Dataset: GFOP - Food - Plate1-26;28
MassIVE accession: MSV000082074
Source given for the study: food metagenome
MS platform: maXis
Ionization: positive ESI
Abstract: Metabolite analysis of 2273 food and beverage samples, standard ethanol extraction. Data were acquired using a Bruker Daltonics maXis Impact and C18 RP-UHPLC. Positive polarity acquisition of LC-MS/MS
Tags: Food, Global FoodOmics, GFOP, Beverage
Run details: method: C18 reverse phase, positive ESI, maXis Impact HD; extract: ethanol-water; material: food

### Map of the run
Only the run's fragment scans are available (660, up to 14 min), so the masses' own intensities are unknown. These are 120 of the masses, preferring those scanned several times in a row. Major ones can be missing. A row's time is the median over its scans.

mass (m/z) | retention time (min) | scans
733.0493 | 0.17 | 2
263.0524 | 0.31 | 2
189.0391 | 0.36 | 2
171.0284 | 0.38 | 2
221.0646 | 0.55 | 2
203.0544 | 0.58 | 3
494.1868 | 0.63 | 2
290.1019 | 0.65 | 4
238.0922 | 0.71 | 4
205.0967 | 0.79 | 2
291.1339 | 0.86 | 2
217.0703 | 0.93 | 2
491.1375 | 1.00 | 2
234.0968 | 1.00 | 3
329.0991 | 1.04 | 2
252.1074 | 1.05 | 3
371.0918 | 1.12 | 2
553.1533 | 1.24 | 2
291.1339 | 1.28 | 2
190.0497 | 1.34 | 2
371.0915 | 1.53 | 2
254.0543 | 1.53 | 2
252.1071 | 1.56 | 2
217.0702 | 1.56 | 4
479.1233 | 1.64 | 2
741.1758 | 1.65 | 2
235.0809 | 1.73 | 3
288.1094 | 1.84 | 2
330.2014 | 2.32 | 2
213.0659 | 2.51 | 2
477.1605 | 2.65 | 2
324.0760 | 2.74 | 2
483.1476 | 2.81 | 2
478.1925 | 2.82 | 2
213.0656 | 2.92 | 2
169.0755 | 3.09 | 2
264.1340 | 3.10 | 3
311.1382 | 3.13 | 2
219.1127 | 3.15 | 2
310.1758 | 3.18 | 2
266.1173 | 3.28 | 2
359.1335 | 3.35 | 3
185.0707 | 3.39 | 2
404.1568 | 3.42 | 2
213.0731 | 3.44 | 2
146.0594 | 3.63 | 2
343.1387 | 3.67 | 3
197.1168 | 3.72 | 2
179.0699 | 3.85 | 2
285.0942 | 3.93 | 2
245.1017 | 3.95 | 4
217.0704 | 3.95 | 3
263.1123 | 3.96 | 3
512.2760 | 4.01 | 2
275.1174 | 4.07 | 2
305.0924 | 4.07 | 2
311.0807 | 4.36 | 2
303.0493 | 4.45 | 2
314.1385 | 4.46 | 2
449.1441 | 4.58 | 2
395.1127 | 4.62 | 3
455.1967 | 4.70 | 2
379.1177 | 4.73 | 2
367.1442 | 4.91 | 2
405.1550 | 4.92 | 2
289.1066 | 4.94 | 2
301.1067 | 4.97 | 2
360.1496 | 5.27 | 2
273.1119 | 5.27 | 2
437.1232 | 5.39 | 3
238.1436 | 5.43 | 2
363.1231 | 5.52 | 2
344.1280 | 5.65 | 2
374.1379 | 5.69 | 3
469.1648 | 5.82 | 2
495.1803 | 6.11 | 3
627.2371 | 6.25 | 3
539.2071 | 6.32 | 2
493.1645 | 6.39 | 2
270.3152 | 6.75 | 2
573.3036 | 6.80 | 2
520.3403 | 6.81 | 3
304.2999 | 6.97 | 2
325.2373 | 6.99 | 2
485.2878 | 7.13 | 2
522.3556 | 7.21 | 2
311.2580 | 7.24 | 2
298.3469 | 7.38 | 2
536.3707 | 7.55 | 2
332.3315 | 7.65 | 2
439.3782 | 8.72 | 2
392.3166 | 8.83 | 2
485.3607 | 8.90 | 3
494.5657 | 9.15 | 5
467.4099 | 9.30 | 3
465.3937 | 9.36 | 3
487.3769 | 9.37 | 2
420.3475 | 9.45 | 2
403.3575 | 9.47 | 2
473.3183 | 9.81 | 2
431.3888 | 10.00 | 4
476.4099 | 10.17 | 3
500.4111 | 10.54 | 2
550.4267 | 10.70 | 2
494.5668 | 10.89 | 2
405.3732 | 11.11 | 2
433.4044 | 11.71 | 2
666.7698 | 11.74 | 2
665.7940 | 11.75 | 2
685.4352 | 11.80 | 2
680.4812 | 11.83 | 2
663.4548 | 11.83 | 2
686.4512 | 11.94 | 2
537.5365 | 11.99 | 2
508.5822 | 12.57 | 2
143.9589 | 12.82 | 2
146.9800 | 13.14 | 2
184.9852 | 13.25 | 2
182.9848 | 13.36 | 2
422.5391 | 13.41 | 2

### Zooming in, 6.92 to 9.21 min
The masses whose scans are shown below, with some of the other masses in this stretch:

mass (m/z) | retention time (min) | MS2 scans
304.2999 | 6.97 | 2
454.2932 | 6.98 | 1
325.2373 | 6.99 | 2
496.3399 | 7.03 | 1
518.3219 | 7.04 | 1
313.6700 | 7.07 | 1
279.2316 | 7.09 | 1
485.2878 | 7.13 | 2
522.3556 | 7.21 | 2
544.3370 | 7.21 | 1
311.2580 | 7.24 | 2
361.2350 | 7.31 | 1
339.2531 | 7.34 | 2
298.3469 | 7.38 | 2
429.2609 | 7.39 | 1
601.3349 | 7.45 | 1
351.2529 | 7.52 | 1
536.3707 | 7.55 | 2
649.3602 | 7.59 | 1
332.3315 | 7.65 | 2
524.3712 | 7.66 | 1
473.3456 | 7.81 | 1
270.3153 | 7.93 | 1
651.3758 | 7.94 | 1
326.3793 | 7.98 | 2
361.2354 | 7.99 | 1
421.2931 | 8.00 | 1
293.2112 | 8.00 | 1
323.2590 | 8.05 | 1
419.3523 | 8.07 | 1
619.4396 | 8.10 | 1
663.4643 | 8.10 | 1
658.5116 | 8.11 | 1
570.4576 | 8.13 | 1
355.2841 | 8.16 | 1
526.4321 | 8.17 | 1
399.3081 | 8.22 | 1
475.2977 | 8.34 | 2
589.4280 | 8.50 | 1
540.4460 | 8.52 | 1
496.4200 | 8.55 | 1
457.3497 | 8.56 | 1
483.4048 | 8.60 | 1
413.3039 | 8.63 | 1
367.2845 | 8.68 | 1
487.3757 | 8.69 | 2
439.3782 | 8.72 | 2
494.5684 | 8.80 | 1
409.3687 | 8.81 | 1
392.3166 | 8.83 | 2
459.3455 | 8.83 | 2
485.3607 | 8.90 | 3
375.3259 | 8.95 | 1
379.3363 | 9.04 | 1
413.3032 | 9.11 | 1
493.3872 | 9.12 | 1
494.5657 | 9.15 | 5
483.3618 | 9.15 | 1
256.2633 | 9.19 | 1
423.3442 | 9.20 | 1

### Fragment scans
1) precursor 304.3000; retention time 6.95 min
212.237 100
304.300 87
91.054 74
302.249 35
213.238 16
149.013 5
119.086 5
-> Benzododecinium, CCCCCCCCCCCC[N+](C)(C)Cc1ccccc1 or a close isomer (C21H38N, [M]+). Likely class: Benzene and substituted derivatives.
Peak assignments: 91.054 = C7H7+ | 119.086 = C9H11+ | 212.237 = C14H30N+ (C7H8 lost) | 304.300 = precursor

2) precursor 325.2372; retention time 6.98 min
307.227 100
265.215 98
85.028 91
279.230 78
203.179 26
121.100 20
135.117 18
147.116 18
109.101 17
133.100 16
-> C19H33O4+; most likely C19H32O4 as [M+H]+. No structure assigned.
Peak assignments: 85.028 = C4H5O2+ | 109.101 = C8H13+ | 121.100 = C9H13+ | 133.100 = C10H13+ | 135.117 = C10H15+ | 147.116 = C11H15+ | 203.179 = C15H23+ | 265.215 = C17H29O2+ (C2H4O2 lost) | 279.230 = C18H31O2+ (CH2O2 lost) | 307.227 = C19H31O3+ (H2O lost)
Chance of each structure for C19H32O4 [M+H]+: nonadecane-2,4,16,18-tetrone, CC(=O)CC(=O)CCCCCCCCCCCC(=O)CC(C)=O: 35% | none of these: 65%

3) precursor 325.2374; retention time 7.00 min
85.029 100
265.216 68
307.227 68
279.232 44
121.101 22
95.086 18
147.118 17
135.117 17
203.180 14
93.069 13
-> C19H33O4+; most likely C19H32O4 as [M+H]+. No structure assigned.
Peak assignments: 85.029 = C4H5O2+ | 93.069 = C7H9+ | 95.086 = C7H11+ | 121.101 = C9H13+ | 135.117 = C10H15+ | 265.216 = C17H29O2+ (C2H4O2 lost) | 279.232 = C18H31O2+ (CH2O2 lost) | 307.227 = C19H31O3+ (H2O lost)
Chance of each structure for C19H32O4 [M+H]+: nonadecane-2,4,16,18-tetrone, CC(=O)CC(=O)CCCCCCCCCCCC(=O)CC(C)=O: 35% | none of these: 65%

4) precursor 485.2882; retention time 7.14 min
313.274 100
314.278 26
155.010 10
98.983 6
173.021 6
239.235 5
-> [M+H]+ of LPG 16:0, C22H45O9P; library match, given at the level the spectrum supports.
Peak assignments: 155.010 = C3H8O5P+ | 173.021 = C3H10O6P+ | 239.235 = C16H31O+ | 313.274 = C19H37O3+

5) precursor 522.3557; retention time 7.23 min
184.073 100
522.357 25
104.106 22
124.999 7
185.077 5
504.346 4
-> [M+H]+ of LPC 18:1, C26H52NO7P (rule-based lipid annotation).
Peak assignments: 104.106 = C5H14NO+ | 124.999 = C2H6O4P+ | 184.073 = C5H15NO4P+ | 522.357 = precursor

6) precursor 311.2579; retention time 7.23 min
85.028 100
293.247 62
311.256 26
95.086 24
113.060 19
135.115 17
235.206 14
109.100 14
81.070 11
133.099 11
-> The ion is C19H35O3+.
Peak assignments: 81.070 = C6H9+ | 85.028 = C4H5O2+ | 95.086 = C7H11+ | 109.100 = C8H13+ | 113.060 = C6H9O2+ | 235.206 = C16H27O+ (C3H8O2 lost) | 293.247 = C19H33O2+ (H2O lost) | 311.256 = precursor

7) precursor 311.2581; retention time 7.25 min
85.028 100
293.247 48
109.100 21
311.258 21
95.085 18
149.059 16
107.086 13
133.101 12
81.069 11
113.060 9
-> The ion is C19H35O3+.
Peak assignments: 81.069 = C6H9+ | 85.028 = C4H5O2+ | 95.085 = C7H11+ | 107.086 = C8H11+ | 109.100 = C8H13+ | 113.060 = C6H9O2+ | 133.101 = C10H13+ | 293.247 = C19H33O2+ (H2O lost) | 311.258 = precursor

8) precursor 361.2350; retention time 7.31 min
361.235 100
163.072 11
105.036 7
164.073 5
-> Tentative composition C20H34NaO4+.

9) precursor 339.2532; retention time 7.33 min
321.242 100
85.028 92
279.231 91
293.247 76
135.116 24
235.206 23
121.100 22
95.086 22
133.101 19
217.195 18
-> C20H35O4+; most likely C20H34O4 as [M+H]+. No structure assigned.
Peak assignments: 85.028 = C4H5O2+ | 95.086 = C7H11+ | 121.100 = C9H13+ | 133.101 = C10H13+ | 135.116 = C10H15+ | 217.195 = C16H25+ | 235.206 = C16H27O+ | 279.231 = C18H31O2+ (C2H4O2 lost) | 293.247 = C19H33O2+ (CH2O2 lost) | 321.242 = C20H33O3+ (H2O lost)
Chance of each structure for C20H34O4 [M+H]+: icosane-2,4,17,19-tetrone, CC(=O)CC(=O)CCCCCCCCCCCCC(=O)CC(C)=O: 15% | none of these: 85%

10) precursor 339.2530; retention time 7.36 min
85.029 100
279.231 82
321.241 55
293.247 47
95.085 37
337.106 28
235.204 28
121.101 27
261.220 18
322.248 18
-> C20H35O4+; most likely C20H34O4 as [M+H]+. No structure assigned.
Peak assignments: 85.029 = C4H5O2+ | 95.085 = C7H11+ | 121.101 = C9H13+ | 235.204 = C16H27O+ | 261.220 = C18H29O+ (C2H6O3 lost) | 279.231 = C18H31O2+ (C2H4O2 lost) | 293.247 = C19H33O2+ (CH2O2 lost) | 321.241 = C20H33O3+ (H2O lost) | 322.248 = C20H34O3+•
Chance of each structure for C20H34O4 [M+H]+: icosane-2,4,17,19-tetrone, CC(=O)CC(=O)CCCCCCCCCCCCC(=O)CC(C)=O: 15% | none of these: 85%

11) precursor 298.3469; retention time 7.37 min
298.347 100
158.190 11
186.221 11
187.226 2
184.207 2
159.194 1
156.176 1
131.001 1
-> The ion is C20H44N+.
Peak assignments: 158.190 = C10H24N+ | 186.221 = C12H28N+ | 298.347 = precursor

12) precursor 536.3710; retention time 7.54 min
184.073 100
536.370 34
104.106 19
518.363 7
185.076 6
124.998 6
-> Level 3: LPC 19:1 | C27H54NO7P | [M+H]+.
Peak assignments: 104.106 = C5H14NO+ | 184.073 = C5H15NO4P+ | 536.370 = precursor

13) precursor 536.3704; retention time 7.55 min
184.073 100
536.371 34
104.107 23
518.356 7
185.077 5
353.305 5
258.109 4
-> LPC 19:1, C27H54NO7P, [M+H]+; lysophosphatidylcholine by its class-specific fragments. The chain is known only by its carbons and double bonds.
Peak assignments: 104.107 = C5H14NO+ | 184.073 = C5H15NO4P+ | 258.109 = C8H21NO6P+ | 353.305 = C22H41O3+ | 536.371 = precursor

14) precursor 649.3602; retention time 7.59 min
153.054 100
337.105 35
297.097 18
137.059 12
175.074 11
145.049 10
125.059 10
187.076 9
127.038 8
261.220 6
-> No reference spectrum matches. Formula: undetermined. Fragments with one fitting formula: 153.054 C8H9O3+, 125.059 C7H9O2+.

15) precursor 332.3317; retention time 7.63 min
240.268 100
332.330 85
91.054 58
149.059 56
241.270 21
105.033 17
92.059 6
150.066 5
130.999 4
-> The ion is C23H42N+. Likely class: Benzene and substituted derivatives.
Peak assignments: 91.054 = C7H7+ | 240.268 = C16H34N+ (C7H8 lost) | 332.330 = precursor

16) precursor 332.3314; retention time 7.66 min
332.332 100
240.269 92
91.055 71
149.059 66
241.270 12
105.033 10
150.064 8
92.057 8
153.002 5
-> The ion is C23H42N+.
Peak assignments: 91.055 = C7H7+ | 240.269 = C16H34N+ (C7H8 lost) | 332.332 = precursor

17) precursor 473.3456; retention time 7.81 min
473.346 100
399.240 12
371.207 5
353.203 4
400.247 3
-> Tentative composition C24H50NaO7+. This ion alone may not settle the call.

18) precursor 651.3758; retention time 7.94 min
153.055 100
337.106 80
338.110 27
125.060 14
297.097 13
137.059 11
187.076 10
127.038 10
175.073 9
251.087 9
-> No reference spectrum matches. Formula: undetermined. Fragments with one fitting formula: 153.055 C8H9O3+, 125.060 C7H9O2+.

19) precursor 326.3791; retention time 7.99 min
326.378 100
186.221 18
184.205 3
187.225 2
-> Didecyl-dimethylammonium, CCCCCCCCCC[N+](C)(C)CCCCCCCCCC or a close isomer (C22H48N, [M]+).
Peak assignments: 184.205 = C12H26N+ | 186.221 = C12H28N+ | 326.378 = precursor

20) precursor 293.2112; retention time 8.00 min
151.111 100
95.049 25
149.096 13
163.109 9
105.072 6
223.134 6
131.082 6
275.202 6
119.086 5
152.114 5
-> The ion is C18H29O3+.
Peak assignments: 95.049 = C6H7O+ | 119.086 = C9H11+ | 149.096 = C10H13O+ | 151.111 = C10H15O+

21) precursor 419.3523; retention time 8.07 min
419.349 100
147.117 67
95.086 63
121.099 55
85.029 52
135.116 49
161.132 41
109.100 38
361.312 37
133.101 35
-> The ion is C27H47O3+.
Peak assignments: 85.029 = C4H5O2+ | 95.086 = C7H11+ | 109.100 = C8H13+ | 133.101 = C10H13+ | 135.116 = C10H15+ | 147.117 = C11H15+ | 161.132 = C12H17+ | 419.349 = precursor

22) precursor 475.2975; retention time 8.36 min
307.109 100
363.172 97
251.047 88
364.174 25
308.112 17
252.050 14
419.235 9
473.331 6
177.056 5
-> C28H44O4P+; most likely C28H43O4P as [M+H]+. No structure assigned.
Peak assignments: 251.047 = C12H12O4P+ | 307.109 = C16H20O4P+ | 363.172 = C20H28O4P+ | 419.235 = C24H36O4P+ (C4H8 lost)

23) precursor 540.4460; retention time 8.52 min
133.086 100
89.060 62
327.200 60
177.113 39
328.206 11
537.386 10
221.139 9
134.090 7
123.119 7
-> The ion is C28H62NO8+.
Peak assignments: 327.200 = C14H31O8+

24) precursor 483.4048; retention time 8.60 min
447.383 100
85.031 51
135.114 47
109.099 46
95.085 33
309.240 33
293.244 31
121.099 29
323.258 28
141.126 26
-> Tentative composition C29H55O5+.

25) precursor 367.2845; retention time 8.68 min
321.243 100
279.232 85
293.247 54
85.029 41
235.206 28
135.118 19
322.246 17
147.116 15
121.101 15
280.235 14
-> Tentative composition C22H39O4+. This spectrum alone may not be enough to confirm it.
Peak assignments: 85.029 = C4H5O2+ | 121.101 = C9H13+ | 147.116 = C11H15+ | 279.232 = C18H31O2+ (C4H8O2 lost) | 293.247 = C19H33O2+ (C3H6O2 lost) | 321.243 = C20H33O3+ (C2H6O lost)

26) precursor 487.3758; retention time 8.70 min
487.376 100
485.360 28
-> Tentative composition C29H52NaO4+.

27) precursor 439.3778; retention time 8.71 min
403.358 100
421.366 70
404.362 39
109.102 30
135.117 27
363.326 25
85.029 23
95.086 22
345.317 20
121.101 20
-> C27H51O4+; most likely C27H50O4 as [M+H]+. No structure assigned.
Peak assignments: 85.029 = C4H5O2+ | 95.086 = C7H11+ | 109.102 = C8H13+ | 121.101 = C9H13+ | 135.117 = C10H15+ | 421.366 = C27H49O3+ (H2O lost)

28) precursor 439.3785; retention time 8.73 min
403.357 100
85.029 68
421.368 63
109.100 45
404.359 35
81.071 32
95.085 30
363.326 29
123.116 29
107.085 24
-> C27H51O4+; most likely C27H50O4 as [M+H]+. No structure assigned.
Peak assignments: 85.029 = C4H5O2+ | 95.085 = C7H11+ | 107.085 = C8H11+ | 109.100 = C8H13+ | 123.116 = C9H15+ | 363.326 = C24H43O2+ (C3H8O2 lost) | 403.357 = C27H47O2+ (2 H2O lost) | 421.368 = C27H49O3+ (H2O lost)

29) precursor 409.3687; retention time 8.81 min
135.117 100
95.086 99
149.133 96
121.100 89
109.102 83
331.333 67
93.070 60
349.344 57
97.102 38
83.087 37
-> Tentative composition C26H49O3+.

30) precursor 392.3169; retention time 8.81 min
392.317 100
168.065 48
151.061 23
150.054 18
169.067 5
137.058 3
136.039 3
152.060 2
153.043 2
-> C24H42NO3+; most likely C24H41NO3 as [M+H]+. No structure assigned.
Peak assignments: 136.039 = C7H6NO2+ | 150.054 = C8H8NO2+ | 151.061 = C8H9NO2+• | 168.065 = C8H10NO3+ | 392.317 = precursor
Chance of each structure for C24H41NO3 [M+H]+: CCCCCCCCCCCCCCCCOc1ccc(C=NO)cc1OC (in silico): 14% | none of these: 86%

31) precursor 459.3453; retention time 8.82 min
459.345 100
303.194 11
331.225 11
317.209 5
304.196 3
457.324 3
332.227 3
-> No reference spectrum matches. Formula candidates: C29H47O4+, score 0.15.

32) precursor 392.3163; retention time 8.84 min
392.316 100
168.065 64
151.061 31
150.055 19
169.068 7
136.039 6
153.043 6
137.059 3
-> C24H42NO3+; most likely C24H41NO3 as [M+H]+. No structure assigned.
Peak assignments: 136.039 = C7H6NO2+ | 137.059 = C8H9O2+ | 150.055 = C8H8NO2+ | 151.061 = C8H9NO2+• | 168.065 = C8H10NO3+ | 392.316 = precursor
Chance of each structure for C24H41NO3 [M+H]+: CCCCCCCCCCCCCCCCOc1ccc(C=NO)cc1OC (in silico): 14% | none of these: 86%

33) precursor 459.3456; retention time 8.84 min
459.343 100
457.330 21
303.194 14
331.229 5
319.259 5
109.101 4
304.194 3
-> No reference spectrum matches. Formula candidates: C29H47O4+, score 0.13. Fragments with one fitting formula: 109.101 C8H13+.

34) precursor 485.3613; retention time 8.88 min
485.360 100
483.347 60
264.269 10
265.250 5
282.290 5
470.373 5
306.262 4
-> Tentative composition C29H50NaO4+. This ion alone may not settle the call.

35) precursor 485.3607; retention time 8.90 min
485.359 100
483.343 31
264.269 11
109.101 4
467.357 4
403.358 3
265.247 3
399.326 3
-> Tentative composition C29H50NaO4+. This ion alone may not settle the call.

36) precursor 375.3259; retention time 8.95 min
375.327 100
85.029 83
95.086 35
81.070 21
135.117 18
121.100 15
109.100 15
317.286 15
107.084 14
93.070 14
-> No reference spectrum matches. Formula: undetermined. Fragments with one fitting formula: 135.117 C10H15+, 121.100 C9H13+, 109.100 C8H13+, 95.086 C7H11+, 93.070 C7H9+.

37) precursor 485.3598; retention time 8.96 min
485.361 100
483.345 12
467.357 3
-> Tentative composition C29H50NaO4+. This ion alone may not settle the call.

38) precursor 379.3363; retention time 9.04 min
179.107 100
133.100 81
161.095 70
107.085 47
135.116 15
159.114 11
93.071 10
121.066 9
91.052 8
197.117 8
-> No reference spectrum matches. Formula: undetermined. Fragments with one fitting formula: 135.116 C10H15+, 133.100 C10H13+, 107.085 C8H11+.

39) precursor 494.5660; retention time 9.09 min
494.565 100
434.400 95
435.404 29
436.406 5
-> The ion is C34H72N+. A better scan would help confirm this. Some main peaks are unassigned, so the spectrum may be mixed.

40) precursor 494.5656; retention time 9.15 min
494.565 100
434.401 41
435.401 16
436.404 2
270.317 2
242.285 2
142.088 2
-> The ion is C34H72N+. A better scan would help confirm this.

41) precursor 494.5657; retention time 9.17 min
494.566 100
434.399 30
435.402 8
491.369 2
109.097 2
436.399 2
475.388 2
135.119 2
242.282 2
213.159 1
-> The ion is C34H72N+. A better scan would help confirm this.

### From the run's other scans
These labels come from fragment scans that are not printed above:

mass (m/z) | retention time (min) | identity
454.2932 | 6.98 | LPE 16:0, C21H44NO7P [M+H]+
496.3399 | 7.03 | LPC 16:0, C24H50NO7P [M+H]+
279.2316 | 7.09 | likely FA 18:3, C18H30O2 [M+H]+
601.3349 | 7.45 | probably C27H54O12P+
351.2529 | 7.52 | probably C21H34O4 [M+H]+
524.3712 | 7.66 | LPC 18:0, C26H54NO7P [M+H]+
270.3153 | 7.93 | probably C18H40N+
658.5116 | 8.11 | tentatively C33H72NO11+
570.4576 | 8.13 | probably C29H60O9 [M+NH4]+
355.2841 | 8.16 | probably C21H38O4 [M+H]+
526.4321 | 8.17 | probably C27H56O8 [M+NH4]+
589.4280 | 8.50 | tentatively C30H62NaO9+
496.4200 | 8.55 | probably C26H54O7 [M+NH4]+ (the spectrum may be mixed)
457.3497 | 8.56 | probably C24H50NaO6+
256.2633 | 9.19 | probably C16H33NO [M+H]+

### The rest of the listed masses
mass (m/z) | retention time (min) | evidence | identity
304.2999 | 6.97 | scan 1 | Benzododecinium or an isomer, C21H38N [M]+, usually a lab contaminant
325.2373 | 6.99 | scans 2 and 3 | probably C19H32O4 [M+H]+
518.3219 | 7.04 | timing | probably [M+Na]+ of the molecule that gives 496.3399 (LPC 16:0)
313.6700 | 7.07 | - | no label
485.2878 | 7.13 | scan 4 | putatively LPG 16:0, C22H45O9P [M+H]+
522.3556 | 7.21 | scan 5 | LPC 18:1, C26H52NO7P [M+H]+
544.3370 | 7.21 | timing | probably [M+Na]+ of the molecule that gives 522.3556 (LPC 18:1)
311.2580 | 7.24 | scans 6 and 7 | C19H35O3+
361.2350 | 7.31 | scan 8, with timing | probably [M+Na]+ of the molecule that gives 339.2531 (C20H34O4)
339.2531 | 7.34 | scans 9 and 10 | probably C20H34O4 [M+H]+
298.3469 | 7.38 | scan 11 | C20H44N+
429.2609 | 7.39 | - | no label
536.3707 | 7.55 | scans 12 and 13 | LPC 19:1, C27H54NO7P [M+H]+
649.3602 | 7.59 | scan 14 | no label
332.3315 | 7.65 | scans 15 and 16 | C23H42N+
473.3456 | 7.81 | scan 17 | tentatively C24H50NaO7+
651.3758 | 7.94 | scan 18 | no label
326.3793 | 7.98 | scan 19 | Didecyl-dimethylammonium or an isomer, C22H48N [M]+, usually a lab contaminant
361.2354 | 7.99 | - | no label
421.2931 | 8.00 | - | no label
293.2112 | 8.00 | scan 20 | C18H29O3+
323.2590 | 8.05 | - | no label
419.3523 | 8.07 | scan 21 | C27H47O3+
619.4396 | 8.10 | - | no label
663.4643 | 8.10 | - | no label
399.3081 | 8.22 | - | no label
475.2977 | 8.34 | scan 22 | probably C28H43O4P [M+H]+
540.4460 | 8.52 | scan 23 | C28H62NO8+
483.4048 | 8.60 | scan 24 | tentatively C29H55O5+
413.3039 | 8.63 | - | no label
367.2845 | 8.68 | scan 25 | tentatively C22H39O4+
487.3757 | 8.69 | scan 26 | tentatively C29H52NaO4+
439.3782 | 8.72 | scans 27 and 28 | probably C27H50O4 [M+H]+
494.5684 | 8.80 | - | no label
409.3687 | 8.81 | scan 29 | tentatively C26H49O3+
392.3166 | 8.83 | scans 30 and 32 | probably C24H41NO3 [M+H]+
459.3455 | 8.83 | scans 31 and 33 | no label
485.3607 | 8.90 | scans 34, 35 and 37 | tentatively C29H50NaO4+
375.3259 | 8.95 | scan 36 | no label
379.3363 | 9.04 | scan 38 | no label
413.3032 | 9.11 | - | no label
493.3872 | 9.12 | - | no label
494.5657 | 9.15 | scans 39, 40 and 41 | probably C34H72N+ (the spectrum may be mixed)
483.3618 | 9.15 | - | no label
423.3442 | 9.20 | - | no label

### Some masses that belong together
- At 7.03 min, 2 masses probably come from one molecule, LPC 16:0 (C24H50NO7P): 496.3399 [M+H]+ and 518.3219 [M+Na]+.
- At 7.21 min, 2 masses probably come from one molecule, LPC 18:1 (C26H52NO7P): 522.3556 [M+H]+ and 544.3370 [M+Na]+.
- At 7.34 min, 2 masses probably come from one molecule, C20H34O4: 339.2531 [M+H]+ and 361.2350 [M+Na]+.